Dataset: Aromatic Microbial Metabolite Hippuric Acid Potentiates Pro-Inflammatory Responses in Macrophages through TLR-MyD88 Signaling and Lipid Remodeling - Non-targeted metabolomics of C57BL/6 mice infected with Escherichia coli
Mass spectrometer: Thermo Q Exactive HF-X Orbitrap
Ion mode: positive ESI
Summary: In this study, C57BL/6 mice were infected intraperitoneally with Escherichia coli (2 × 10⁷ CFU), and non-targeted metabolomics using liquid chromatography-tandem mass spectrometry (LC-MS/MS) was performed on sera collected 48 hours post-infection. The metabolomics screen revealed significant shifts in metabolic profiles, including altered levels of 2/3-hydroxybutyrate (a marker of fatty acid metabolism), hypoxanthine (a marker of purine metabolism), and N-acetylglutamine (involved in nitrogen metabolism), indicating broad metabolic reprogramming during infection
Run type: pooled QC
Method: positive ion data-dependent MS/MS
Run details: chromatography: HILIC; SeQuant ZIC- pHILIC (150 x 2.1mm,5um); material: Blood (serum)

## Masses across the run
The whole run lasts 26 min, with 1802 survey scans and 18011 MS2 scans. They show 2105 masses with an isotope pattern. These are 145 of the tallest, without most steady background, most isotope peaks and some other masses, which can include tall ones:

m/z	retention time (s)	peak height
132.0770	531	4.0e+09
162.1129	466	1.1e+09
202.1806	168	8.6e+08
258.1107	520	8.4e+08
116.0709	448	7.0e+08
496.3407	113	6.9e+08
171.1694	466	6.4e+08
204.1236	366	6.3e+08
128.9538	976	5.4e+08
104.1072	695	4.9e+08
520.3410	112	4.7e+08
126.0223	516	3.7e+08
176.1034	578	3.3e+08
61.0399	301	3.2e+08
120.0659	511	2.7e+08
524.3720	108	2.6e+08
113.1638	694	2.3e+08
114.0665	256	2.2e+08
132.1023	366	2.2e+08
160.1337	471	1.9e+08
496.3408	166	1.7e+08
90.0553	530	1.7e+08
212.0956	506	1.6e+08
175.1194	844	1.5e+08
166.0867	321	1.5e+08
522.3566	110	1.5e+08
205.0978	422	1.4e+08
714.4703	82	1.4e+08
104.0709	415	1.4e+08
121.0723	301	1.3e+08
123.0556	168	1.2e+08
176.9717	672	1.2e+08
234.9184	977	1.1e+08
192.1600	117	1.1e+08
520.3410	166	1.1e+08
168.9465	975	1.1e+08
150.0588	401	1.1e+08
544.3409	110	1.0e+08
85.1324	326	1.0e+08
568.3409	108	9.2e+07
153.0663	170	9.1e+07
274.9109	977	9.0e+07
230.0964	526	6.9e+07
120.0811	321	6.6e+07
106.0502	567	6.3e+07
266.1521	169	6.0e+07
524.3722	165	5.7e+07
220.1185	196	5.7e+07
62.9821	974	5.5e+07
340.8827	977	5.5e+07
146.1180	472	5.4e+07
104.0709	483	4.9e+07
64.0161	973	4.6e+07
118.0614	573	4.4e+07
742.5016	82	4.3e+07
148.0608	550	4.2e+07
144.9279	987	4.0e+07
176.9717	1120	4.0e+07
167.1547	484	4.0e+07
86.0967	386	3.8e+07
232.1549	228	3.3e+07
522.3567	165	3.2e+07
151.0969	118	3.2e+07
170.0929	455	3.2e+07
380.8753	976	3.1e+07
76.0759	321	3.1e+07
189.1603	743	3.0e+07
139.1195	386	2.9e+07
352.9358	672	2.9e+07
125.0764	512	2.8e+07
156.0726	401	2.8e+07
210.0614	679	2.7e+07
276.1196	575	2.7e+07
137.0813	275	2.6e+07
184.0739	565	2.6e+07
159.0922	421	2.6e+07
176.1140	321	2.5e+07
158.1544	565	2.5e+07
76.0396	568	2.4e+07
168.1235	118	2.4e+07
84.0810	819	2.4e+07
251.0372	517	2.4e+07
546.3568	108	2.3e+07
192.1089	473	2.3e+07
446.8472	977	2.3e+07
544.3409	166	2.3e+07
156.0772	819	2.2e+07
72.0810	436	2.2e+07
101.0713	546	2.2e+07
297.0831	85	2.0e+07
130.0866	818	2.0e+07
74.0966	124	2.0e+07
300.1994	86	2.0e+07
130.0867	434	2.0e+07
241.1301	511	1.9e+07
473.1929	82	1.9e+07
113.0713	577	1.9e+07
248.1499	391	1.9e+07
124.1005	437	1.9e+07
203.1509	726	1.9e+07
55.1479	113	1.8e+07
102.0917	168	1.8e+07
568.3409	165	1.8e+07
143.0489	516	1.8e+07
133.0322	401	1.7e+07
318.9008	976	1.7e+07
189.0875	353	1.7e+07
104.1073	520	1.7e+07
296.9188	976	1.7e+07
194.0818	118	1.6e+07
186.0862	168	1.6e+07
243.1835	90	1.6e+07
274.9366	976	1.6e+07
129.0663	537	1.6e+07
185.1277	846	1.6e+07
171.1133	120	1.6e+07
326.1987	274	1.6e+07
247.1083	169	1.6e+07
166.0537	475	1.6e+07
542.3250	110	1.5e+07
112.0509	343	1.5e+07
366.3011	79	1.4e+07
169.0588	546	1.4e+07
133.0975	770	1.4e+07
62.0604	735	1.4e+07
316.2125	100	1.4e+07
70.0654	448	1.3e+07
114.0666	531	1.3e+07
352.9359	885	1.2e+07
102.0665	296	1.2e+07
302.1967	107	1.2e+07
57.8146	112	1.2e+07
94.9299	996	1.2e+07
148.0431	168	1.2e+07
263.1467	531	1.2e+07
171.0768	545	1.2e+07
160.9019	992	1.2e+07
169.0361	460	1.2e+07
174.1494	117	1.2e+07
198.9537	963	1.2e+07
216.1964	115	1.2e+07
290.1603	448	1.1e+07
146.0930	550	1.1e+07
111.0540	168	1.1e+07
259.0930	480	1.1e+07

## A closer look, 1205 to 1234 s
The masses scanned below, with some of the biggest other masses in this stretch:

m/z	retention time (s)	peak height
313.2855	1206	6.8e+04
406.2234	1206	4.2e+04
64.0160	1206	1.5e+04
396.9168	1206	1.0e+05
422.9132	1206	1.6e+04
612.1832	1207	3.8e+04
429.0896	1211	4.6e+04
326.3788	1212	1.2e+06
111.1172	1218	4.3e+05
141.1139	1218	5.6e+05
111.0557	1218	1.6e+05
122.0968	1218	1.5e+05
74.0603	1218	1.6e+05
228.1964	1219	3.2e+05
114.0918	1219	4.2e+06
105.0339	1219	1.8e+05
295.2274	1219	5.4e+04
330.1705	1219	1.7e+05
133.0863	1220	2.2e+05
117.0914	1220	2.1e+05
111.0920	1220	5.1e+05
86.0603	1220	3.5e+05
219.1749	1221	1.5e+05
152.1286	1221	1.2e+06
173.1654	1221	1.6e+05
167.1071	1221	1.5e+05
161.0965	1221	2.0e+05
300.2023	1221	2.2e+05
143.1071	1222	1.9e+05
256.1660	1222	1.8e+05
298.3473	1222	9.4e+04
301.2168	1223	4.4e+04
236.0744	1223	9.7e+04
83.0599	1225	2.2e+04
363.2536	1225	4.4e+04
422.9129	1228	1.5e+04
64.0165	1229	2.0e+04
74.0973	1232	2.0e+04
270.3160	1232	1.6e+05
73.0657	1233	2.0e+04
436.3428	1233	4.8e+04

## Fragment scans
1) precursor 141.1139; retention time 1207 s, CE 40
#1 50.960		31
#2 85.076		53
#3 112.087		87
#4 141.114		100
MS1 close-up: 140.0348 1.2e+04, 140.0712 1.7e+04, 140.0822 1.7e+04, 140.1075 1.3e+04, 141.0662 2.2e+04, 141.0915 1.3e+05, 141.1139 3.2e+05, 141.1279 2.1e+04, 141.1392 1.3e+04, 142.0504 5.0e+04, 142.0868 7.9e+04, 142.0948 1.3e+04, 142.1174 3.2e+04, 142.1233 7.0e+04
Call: Fragments: 112.087 C5H10N3+, 85.076 C4H9N2+. Tentatively Methenamine, C1N2CN3CN1CN(C2)C3 (C6H12N4, [M+H]+).
Possible structures for C6H12N4 [M+H]+ (probability):
  Methenamine, C1N2CN3CN1CN(C2)C3, p=0.60
  N=C1C(N)CN2CCCN12, p=0.05
  1,3,5,7-tetrazatricyclo[5.1.1.13,5]decane, C1N2CN1CN1CN(C1)C2, p=0.04
  other, p=0.31

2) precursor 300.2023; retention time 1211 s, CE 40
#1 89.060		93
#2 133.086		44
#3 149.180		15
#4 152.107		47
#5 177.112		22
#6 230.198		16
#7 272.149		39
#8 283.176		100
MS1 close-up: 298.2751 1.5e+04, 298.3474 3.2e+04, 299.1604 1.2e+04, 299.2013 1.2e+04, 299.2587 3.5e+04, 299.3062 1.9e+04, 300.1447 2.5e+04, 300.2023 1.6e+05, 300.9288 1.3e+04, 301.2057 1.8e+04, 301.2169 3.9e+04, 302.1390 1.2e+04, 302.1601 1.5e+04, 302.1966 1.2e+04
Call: Fragments: 283.176 C12H27O7+, 152.107 C9H14NO+, 133.086 C6H13O3+, 89.060 C4H9O2+. Ion formula C12H30NO7+; adduct and structure open. Likely class: Organooxygen compounds.

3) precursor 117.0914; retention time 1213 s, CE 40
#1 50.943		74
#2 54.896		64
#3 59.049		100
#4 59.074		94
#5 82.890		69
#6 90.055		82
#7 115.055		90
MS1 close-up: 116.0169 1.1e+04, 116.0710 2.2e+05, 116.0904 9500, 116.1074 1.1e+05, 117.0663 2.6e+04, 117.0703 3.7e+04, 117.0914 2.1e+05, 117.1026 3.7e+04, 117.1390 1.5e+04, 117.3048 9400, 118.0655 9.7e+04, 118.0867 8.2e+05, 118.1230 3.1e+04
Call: Ion formula C6H13O2+; adduct and structure open. Possibly formed in the source. Much of the strong signal is not assigned to this ion.

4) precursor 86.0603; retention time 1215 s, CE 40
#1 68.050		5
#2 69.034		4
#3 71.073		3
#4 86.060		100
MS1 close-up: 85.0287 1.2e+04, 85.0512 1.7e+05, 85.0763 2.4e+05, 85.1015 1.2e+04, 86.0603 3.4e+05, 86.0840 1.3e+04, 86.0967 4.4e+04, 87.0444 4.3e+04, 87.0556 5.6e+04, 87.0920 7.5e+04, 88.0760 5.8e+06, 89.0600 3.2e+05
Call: Losses from the precursor: NH3 to 69.034, H2O to 68.050. Tentatively 2-Pyrrolidinone, OC1=NCCC1 (C4H7NO, [M+H]+). This scan alone may not settle the call.
Possible structures (probability):
  2-Pyrrolidinone, OC1=NCCC1 as [M+H]+, p=0.62
  gamma-Aminobutyric acid, NCCCC(=O)O as [M+H-H2O]+, p=0.05
  other, p=0.33

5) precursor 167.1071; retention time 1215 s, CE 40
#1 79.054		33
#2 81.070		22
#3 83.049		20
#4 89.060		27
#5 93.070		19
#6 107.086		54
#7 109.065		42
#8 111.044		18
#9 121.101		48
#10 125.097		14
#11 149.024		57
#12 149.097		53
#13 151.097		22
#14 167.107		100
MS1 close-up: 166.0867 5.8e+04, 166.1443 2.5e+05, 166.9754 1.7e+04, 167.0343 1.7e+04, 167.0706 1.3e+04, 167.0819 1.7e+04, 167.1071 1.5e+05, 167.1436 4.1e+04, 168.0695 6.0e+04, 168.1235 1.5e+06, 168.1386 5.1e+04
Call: Losses from the precursor: H2O to 149.097, CH2O2 to 121.101, C2H4O2 to 107.086, C6H6 to 89.060. Fragment formulas: 149.097 C10H13O+, 107.086 C8H11+. Ion formula C10H15O2+; adduct and structure open.

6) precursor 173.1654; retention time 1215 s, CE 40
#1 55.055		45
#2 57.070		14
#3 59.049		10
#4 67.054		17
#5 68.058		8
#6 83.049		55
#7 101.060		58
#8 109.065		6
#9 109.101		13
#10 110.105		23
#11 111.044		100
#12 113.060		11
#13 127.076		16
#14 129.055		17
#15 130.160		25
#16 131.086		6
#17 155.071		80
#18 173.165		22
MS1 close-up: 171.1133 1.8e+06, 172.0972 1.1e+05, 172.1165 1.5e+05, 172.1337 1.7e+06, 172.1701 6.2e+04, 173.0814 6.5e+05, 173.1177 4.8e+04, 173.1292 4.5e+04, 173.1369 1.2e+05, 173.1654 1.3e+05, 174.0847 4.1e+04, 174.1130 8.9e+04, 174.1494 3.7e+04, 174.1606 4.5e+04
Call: Assigned product ions: 130.160 C8H20N+, 83.049 C5H7O+, 67.054 C5H7+, 55.055 C4H7+. Ion C9H21N2O+, likely [M+H]+ of C9H20N2O; structure open. The spectrum may be mixed.

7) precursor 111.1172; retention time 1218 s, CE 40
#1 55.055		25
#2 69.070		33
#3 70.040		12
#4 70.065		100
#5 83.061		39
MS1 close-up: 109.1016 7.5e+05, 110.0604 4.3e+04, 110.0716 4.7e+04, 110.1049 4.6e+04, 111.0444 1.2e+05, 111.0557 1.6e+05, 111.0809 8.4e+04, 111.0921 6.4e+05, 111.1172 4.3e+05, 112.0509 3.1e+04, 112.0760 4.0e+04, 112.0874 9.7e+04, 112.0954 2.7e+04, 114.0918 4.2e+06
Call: Losses from the precursor: C3H6 to 69.070. By mass alone: 69.070 C5H9+, 55.055 C4H7+. The spectrum may be mixed.

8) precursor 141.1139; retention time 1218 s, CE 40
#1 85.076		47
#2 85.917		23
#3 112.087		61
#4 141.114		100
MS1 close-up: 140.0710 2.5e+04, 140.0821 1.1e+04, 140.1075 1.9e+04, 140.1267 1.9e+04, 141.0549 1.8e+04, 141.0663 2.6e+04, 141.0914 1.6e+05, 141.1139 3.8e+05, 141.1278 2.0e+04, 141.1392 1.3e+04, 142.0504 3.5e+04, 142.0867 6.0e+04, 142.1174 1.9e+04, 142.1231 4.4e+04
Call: Assigned ions: 112.087 C5H10N3+, 85.076 C4H9N2+. Tentatively Methenamine, C1N2CN3CN1CN(C2)C3 (C6H12N4, [M+H]+).
Possible structures for C6H12N4 [M+H]+ (probability):
  Methenamine, C1N2CN3CN1CN(C2)C3, p=0.66
  1,3,5,7-tetrazatricyclo[5.1.1.13,5]decane, C1N2CN1CN1CN(C1)C2, p=0.04
  N=C1C(N)CN2CCCN12, p=0.03
  other, p=0.27

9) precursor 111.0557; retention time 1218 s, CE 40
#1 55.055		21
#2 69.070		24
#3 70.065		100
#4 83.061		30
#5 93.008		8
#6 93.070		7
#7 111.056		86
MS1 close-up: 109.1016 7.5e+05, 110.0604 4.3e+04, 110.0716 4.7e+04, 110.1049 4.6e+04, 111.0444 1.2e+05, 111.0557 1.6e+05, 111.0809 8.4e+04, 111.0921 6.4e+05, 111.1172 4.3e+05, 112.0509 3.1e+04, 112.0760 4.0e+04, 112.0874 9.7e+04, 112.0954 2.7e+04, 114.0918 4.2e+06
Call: Assigned product ions: 83.061 C4H7N2+, 55.055 C4H7+. Ion C5H7N2O+, likely [M+H]+ of C5H6N2O; structure open. The spectrum may be mixed.

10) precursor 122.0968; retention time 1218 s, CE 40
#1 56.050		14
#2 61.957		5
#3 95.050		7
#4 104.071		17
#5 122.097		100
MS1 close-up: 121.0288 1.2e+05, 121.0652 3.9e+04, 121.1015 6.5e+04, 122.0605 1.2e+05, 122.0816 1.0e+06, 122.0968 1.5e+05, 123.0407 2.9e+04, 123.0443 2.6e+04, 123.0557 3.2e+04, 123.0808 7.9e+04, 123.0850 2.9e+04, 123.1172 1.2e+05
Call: Ion C8H12N+, likely [M+H]+ of C8H11N; structure open. The spectrum may be mixed.

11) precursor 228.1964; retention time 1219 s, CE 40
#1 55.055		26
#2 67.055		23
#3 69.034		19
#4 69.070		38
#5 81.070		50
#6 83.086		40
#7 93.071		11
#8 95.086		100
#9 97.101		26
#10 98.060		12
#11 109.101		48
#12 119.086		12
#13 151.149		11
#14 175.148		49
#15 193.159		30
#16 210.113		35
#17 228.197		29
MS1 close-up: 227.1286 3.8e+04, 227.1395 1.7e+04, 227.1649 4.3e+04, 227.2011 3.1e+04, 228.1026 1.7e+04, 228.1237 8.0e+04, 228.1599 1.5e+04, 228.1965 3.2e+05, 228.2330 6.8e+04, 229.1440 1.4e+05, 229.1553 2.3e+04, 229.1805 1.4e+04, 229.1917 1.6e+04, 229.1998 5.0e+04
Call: Fragment formulas: 175.148 C13H19+, 95.086 C7H11+, 81.070 C6H9+. Ion formula C13H26NO2+; adduct and structure open.

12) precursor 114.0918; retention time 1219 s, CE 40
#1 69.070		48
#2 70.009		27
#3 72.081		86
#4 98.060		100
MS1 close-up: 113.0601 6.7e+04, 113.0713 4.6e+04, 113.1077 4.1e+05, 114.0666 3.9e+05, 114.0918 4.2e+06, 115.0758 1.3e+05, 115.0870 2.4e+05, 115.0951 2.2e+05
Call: Losses from the precursor: C2H2O to 72.081, CH3NO to 69.070. Fragment formulas: 98.060 C5H8NO+, 72.081 C4H10N+, 69.070 C5H9+. Ion formula C6H12NO+; adduct and structure open.

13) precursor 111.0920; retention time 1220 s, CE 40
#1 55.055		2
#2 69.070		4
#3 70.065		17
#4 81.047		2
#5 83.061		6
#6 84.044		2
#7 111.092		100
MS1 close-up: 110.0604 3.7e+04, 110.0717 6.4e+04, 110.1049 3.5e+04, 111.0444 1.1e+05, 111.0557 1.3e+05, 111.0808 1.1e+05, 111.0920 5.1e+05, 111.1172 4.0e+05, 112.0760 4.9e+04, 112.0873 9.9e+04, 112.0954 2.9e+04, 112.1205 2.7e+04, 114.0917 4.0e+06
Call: Assigned product ions: 83.061 C4H7N2+, 70.065 C4H8N+, 69.070 C5H9+, 55.055 C4H7+. Ion formula C6H11N2+; adduct and structure open.

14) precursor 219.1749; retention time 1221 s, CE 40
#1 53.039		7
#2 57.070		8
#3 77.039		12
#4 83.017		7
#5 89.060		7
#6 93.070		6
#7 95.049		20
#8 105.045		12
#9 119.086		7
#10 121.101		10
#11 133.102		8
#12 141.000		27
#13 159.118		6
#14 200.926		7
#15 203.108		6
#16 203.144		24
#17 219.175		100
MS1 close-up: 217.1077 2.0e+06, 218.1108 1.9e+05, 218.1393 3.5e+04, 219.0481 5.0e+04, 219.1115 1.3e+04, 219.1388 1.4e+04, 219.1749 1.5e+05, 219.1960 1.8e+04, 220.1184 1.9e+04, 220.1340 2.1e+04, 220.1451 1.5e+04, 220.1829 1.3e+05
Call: Assigned product ions: 203.144 C14H19O+, 95.049 C6H7O+. Ion formula C15H23O+; adduct and structure open.

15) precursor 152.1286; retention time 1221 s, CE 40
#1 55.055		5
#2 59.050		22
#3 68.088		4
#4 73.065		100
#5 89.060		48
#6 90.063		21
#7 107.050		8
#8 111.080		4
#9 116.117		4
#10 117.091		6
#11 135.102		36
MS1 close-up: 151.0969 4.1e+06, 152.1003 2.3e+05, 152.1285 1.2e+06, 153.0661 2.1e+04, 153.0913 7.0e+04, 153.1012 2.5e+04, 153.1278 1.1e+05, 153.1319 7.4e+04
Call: Assigned ions: 89.060 C4H9O2+, 73.065 C4H9O+. Ion C6H18NO3+, likely [M+NH4]+ of C6H14O3; structure open. Likely class: Organooxygen compounds.
Possible structures for C6H14O3 [M+NH4]+ (probability):
  2-(2-Ethoxyethoxy)ethanol, CCOCCOCCO, p=0.59
  other, p=0.41

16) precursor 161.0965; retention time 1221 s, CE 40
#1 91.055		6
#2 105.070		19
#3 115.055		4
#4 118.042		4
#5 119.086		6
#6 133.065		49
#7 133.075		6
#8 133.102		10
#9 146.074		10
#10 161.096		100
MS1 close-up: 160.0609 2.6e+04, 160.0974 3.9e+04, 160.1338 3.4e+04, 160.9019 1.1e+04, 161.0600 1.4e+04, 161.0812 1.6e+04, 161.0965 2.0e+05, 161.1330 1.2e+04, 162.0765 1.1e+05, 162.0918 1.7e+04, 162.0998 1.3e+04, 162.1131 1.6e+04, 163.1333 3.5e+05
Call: Fragment formulas: 133.102 C10H13+, 133.065 C9H9O+, 105.070 C8H9+. Ion formula C11H13O+; adduct and structure open.

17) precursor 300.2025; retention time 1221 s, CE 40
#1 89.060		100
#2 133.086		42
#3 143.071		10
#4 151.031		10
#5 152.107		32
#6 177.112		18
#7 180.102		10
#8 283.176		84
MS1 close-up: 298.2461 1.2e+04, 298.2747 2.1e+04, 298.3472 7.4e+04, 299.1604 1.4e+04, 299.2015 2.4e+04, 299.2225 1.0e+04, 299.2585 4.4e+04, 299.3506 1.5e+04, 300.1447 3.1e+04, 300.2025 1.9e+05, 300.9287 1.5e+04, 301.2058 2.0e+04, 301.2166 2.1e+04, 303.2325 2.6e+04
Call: Peaks explained: 283.176 C12H27O7+, 89.060 C4H9O2+. Ion formula C12H30NO7+; adduct and structure open. Likely class: Organooxygen compounds.

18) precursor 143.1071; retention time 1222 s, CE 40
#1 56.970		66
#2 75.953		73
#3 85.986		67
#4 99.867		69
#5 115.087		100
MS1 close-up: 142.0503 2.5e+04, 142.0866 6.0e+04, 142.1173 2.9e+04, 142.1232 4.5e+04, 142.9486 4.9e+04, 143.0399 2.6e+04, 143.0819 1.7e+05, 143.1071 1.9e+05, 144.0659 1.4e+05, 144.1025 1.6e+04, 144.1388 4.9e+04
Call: Ion C8H15O2+, likely [M+H]+ of C8H14O2; structure open. The spectrum may be mixed.

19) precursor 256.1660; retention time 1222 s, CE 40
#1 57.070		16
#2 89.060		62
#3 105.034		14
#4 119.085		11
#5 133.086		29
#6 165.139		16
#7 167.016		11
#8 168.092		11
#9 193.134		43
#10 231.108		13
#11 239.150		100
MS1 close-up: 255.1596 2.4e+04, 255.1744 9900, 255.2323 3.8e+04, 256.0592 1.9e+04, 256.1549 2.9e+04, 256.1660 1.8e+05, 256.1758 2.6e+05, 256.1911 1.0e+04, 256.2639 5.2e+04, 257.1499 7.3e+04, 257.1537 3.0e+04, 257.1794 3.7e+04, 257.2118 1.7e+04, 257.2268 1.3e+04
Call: Ion formula probably C12H22N3O3+. This spectrum alone may not be enough to confirm it. The spectrum may be mixed.

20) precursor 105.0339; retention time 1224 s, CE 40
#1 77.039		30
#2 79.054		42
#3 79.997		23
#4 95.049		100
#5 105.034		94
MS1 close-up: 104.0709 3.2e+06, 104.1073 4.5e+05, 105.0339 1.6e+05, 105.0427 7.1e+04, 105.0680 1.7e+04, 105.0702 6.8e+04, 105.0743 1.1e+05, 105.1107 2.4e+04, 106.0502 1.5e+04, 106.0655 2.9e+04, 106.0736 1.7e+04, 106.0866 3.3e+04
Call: Ion formula probably C7H5O+. The spectrum may be mixed.

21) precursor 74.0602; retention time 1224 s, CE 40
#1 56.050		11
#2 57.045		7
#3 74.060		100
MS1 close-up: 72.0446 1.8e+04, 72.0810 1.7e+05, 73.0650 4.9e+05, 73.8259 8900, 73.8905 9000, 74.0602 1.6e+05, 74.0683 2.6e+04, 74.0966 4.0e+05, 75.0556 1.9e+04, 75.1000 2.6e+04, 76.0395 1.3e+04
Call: Losses from the precursor: H2O to 56.050. Ion C3H8NO+, likely [M+H]+ of C3H7NO; structure open. The spectrum may be mixed.
Possible structures for C3H7NO [M+H]+ (probability):
  N-Methylacetamide, CNC(C)=O, p=0.29
  Dimethylformamide, CN(C)C=O, p=0.08
  Oxazolidine, C1COCN1, p=0.05
  Acetone oxime, CC(C)=NO, p=0.05
  Propanamide, CCC(N)=O, p=0.04
  other, p=0.49

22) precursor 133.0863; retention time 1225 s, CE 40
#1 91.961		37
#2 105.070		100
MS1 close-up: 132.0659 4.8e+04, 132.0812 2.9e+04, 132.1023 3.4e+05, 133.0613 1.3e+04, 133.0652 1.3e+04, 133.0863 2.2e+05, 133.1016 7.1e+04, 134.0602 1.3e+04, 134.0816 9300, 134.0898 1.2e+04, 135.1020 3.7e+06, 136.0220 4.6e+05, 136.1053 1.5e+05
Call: Ion formula C6H13O3+; adduct and structure open. This scan alone may not settle the call. Much of the strong signal is not assigned to this ion.

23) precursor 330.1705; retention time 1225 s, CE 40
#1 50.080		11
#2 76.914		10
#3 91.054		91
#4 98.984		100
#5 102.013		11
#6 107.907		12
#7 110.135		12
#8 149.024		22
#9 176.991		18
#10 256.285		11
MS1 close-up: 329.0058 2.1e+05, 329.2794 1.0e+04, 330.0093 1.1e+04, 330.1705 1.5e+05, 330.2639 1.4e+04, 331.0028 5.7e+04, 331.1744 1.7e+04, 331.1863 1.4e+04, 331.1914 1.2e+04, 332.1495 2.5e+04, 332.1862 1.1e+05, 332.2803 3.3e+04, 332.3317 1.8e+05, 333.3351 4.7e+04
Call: Ion formula C19H24NO4+; adduct and structure open. This ion alone may not settle the call. Much of the strong signal is not assigned to this ion.

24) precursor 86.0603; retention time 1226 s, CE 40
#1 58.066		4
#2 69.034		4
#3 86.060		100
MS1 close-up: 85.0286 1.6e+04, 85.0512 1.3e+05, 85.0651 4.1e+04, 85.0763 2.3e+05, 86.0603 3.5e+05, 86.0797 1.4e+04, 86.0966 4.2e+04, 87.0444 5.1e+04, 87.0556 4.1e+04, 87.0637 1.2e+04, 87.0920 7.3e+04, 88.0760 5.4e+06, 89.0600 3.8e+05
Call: Assigned product ions: 69.034 C4H5O+, 58.066 C3H8N+. Ion formula C4H8NO+; adduct and structure open. Possibly formed in the source.

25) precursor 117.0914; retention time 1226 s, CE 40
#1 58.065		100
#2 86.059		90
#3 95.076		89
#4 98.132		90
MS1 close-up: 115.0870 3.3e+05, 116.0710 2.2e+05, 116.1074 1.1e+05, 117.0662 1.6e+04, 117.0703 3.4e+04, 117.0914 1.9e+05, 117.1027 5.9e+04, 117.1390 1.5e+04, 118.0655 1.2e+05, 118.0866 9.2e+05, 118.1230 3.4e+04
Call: Ion C6H13O2+, likely [M+H]+ of C6H12O2; structure open. Much of the strong signal is not assigned to this ion.

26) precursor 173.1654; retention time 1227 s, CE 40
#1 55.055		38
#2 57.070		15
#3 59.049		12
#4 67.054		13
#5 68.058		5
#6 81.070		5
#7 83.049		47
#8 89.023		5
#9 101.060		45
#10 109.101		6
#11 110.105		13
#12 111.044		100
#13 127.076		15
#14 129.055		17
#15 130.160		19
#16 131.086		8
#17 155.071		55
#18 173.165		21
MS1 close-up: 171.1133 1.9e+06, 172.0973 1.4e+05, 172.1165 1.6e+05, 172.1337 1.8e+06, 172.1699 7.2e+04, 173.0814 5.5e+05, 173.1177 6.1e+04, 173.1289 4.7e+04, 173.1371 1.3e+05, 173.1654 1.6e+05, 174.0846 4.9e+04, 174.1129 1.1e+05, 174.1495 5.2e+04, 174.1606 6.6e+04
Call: Peaks explained: 83.049 C5H7O+, 55.055 C4H7+. Ion C9H21N2O+, likely [M+H]+ of C9H20N2O; structure open. The spectrum may be mixed.

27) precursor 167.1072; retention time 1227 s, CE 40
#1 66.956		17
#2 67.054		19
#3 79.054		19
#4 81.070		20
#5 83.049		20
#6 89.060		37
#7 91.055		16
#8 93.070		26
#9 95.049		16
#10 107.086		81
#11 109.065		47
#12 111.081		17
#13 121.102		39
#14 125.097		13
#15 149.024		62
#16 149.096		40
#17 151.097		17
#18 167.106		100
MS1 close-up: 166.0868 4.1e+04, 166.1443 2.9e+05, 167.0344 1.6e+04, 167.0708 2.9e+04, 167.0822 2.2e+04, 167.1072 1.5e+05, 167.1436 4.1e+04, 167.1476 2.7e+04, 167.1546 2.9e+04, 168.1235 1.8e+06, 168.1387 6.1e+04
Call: Fragment formulas: 149.096 C10H13O+, 109.065 C7H9O+, 107.086 C8H11+. Ion C10H15O2+, likely [M+H]+ of C10H14O2; structure open.
Possible structures for C10H14O2 [M+H]+ (probability):
  dec-5-yne-2,9-dione, CC(=O)CCC#CCCC(C)=O, p=0.14
  2,7-dimethylocta-2,6-dienedial, CC(C=O)=CCCC=C(C)C=O, p=0.06
  other, p=0.80

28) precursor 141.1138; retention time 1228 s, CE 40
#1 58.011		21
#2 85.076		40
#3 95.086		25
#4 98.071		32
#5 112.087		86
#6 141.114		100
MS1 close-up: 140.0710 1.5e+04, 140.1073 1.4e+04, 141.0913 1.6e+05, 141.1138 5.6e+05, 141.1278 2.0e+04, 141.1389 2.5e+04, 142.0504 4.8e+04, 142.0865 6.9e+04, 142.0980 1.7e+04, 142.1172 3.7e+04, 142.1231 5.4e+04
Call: Fragment formulas: 112.087 C5H10N3+, 98.071 C4H8N3+, 85.076 C4H9N2+. [M+H]+ of C6H12N4; probably Methenamine, C1N2CN3CN1CN(C2)C3 or a near isomer. Likely class: Diazinanes.
Possible structures for C6H12N4 [M+H]+ (probability):
  Methenamine, C1N2CN3CN1CN(C2)C3, p=0.36
  1,3,5,7-tetrazatricyclo[5.1.1.13,5]decane, C1N2CN1CN1CN(C1)C2, p=0.09
  1,2,3,4,5,6,7,8-octahydropyrazino[2,3-b]pyrazine, C1CNC2=C(N1)NCCN2, p=0.03
  other, p=0.52

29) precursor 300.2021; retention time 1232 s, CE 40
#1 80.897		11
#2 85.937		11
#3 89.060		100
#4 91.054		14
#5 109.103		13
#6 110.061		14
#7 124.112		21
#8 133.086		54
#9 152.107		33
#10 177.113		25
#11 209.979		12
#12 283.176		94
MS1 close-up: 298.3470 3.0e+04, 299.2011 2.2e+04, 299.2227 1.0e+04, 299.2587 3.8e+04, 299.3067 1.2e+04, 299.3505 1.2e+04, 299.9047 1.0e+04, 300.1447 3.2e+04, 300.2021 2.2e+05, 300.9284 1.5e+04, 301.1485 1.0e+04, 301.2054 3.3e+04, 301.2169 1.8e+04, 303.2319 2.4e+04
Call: Peaks explained: 283.176 C12H27O7+, 133.086 C6H13O3+, 89.060 C4H9O2+. Ion formula C12H30NO7+; adduct and structure open. Likely class: Organooxygen compounds.

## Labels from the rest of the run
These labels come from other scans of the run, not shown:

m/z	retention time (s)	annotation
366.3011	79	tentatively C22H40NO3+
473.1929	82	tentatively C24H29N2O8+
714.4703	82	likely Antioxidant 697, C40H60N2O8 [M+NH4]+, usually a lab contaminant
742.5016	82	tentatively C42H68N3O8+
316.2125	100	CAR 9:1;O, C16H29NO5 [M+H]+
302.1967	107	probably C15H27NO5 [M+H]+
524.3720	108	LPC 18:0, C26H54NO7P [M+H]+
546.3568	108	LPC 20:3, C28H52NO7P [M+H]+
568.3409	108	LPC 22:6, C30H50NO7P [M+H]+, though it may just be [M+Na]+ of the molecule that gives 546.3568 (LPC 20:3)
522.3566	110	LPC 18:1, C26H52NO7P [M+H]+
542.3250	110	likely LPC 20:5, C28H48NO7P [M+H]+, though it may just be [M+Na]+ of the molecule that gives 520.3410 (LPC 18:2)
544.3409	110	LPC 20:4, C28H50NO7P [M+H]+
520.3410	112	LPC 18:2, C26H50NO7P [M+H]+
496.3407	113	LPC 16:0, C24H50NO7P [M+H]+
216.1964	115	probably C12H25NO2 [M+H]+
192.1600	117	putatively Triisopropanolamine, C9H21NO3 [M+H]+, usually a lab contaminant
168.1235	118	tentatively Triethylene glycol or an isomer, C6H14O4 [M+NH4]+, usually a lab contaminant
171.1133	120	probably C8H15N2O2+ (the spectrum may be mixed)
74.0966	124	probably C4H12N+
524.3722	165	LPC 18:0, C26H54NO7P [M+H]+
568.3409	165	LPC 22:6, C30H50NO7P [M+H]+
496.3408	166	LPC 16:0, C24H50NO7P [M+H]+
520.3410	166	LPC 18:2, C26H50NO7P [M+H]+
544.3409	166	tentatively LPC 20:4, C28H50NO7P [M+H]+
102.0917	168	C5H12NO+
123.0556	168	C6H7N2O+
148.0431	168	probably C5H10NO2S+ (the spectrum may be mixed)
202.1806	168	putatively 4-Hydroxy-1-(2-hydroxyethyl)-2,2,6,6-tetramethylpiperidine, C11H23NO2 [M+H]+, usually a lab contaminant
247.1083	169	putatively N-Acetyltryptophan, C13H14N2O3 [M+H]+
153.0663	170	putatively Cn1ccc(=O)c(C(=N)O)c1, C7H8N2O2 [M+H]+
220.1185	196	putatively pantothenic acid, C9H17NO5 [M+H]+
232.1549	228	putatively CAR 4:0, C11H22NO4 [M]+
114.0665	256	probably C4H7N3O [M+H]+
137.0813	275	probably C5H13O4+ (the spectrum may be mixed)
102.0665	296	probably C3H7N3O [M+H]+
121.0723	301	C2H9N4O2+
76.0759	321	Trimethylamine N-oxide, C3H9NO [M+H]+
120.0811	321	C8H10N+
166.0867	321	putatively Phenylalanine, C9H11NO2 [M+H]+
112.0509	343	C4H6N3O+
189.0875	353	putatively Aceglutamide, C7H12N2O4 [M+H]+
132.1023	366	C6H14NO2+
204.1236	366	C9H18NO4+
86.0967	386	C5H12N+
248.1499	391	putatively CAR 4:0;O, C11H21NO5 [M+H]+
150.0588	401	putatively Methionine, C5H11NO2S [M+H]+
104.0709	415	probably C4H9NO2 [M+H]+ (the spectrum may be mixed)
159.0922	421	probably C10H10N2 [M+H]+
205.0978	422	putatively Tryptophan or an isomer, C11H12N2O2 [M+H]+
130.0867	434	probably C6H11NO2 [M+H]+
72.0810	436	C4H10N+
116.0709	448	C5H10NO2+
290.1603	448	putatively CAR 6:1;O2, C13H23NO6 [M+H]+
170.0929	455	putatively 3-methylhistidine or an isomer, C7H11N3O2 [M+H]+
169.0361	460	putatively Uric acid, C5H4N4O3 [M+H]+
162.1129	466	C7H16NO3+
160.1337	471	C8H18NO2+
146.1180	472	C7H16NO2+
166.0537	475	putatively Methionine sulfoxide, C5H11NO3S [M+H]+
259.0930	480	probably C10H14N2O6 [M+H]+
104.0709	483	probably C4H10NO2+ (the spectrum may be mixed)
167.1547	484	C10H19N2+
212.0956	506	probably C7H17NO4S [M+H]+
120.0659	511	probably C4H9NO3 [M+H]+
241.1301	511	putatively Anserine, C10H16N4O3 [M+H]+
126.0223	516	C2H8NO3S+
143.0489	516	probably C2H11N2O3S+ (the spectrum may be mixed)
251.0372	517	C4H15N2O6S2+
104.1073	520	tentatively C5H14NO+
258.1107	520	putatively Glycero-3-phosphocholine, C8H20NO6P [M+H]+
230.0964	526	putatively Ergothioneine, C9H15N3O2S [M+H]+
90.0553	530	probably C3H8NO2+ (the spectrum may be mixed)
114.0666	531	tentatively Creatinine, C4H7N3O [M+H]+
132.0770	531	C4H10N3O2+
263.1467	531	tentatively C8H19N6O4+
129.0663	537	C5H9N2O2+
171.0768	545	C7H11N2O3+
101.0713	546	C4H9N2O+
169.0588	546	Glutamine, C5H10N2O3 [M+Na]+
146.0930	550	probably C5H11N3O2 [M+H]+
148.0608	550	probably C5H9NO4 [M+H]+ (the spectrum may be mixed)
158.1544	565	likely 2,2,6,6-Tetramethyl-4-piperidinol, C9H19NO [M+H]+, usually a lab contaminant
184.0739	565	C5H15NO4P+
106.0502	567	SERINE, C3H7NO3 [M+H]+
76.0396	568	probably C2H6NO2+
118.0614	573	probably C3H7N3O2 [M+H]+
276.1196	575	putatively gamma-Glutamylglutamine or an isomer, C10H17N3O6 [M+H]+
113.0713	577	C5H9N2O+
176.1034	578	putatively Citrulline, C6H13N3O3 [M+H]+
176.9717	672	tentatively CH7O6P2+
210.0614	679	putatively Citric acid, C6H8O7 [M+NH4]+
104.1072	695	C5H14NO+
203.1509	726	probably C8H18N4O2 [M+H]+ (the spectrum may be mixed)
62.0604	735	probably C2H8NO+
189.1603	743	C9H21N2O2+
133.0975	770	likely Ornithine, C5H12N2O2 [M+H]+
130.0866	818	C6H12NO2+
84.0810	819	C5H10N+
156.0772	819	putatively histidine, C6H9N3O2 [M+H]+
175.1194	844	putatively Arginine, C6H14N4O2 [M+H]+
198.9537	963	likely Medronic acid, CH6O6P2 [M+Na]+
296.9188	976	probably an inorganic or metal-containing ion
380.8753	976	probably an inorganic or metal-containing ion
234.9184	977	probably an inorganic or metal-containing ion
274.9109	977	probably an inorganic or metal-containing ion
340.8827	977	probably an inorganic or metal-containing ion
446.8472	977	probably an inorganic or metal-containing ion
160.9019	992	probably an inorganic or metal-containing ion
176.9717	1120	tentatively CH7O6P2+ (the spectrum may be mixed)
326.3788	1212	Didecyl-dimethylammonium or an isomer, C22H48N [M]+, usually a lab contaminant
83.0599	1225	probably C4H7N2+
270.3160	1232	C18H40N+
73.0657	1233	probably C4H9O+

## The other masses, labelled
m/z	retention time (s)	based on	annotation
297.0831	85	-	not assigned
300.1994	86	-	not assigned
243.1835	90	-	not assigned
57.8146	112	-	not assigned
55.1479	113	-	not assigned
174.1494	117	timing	probably [M+H-H2O]+ of the molecule that gives 192.1600 (putatively Triisopropanolamine), usually a lab contaminant
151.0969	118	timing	probably [M+H]+ of the molecule that gives 168.1235 (tentatively Triethylene glycol or an isomer), usually a lab contaminant
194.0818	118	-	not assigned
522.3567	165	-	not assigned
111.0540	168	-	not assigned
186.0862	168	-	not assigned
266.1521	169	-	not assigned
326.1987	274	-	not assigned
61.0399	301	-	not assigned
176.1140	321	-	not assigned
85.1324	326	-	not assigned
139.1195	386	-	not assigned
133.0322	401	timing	probably [M+H-NH3]+ of the molecule that gives 150.0588 (putatively Methionine)
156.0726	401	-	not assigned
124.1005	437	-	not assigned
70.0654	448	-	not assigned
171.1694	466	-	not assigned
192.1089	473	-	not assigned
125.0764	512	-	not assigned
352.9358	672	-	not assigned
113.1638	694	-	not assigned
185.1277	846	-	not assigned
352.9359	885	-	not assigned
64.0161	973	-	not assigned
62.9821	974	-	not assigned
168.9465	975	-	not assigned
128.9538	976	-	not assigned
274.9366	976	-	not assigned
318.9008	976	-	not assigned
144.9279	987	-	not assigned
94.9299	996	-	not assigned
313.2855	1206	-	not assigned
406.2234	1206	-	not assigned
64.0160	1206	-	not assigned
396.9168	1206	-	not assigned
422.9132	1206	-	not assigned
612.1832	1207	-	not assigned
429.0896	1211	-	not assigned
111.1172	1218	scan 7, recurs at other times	not assigned (perhaps background, or a peak's tail)
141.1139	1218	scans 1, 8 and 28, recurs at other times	likely Methenamine or an isomer, C6H12N4 [M+H]+, usually a lab contaminant (perhaps background, or a peak's tail)
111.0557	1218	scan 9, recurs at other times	probably C5H6N2O [M+H]+ (the spectrum may be mixed) (perhaps background, or a peak's tail)
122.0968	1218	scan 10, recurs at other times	probably C8H11N [M+H]+ (the spectrum may be mixed) (perhaps background, or a peak's tail)
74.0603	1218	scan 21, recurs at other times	probably C3H7NO [M+H]+ (the spectrum may be mixed) (perhaps background, or a peak's tail)
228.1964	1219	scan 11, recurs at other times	C13H26NO2+ (perhaps background, or a peak's tail)
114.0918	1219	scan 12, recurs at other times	C6H12NO+ (perhaps background, or a peak's tail)
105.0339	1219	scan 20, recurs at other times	tentatively C7H5O+ (the spectrum may be mixed) (perhaps background, or a peak's tail)
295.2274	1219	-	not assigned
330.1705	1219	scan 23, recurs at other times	probably C19H24NO4+ (the spectrum may be mixed) (perhaps background, or a peak's tail)
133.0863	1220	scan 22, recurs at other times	probably C6H13O3+ (the spectrum may be mixed) (perhaps background, or a peak's tail)
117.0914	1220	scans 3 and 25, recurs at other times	probably C6H12O2 [M+H]+ (the spectrum may be mixed) (perhaps background, or a peak's tail)
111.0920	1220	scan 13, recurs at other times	C6H11N2+ (perhaps background, or a peak's tail)
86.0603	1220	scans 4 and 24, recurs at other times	tentatively 2-Pyrrolidinone, C4H7NO [M+H]+ (perhaps background, or a peak's tail)
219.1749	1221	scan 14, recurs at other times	C15H23O+ (perhaps background, or a peak's tail)
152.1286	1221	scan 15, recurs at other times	probably C6H14O3 [M+NH4]+ (perhaps background, or a peak's tail)
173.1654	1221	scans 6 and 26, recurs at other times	probably C9H20N2O [M+H]+ (the spectrum may be mixed) (perhaps background, or a peak's tail)
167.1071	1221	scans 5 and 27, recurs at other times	probably C10H14O2 [M+H]+ (perhaps background, or a peak's tail)
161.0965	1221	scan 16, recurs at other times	C11H13O+ (perhaps background, or a peak's tail)
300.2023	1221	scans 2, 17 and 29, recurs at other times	C12H30NO7+ (perhaps background, or a peak's tail)
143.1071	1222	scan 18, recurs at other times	probably C8H14O2 [M+H]+ (the spectrum may be mixed) (perhaps background, or a peak's tail)
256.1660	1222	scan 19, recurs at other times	tentatively C12H22N3O3+ (the spectrum may be mixed) (perhaps background, or a peak's tail)
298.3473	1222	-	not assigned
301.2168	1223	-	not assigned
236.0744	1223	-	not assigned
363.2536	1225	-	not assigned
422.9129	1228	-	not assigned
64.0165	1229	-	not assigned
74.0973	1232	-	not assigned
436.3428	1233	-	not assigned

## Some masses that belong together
- At 117 s, 2 masses probably come from one molecule, putatively Triisopropanolamine (C9H21NO3), usually a lab contaminant: 192.1600 [M+H]+ and 174.1494 [M+H-H2O]+.
- At 118 s, 2 masses probably come from one molecule, tentatively Triethylene glycol or an isomer (C6H14O4), usually a lab contaminant: 168.1235 [M+NH4]+ and 151.0969 [M+H]+.
- At 401 s, 2 masses probably come from one molecule, putatively Methionine (C5H11NO2S): 150.0588 [M+H]+ and 133.0322 [M+H-NH3]+.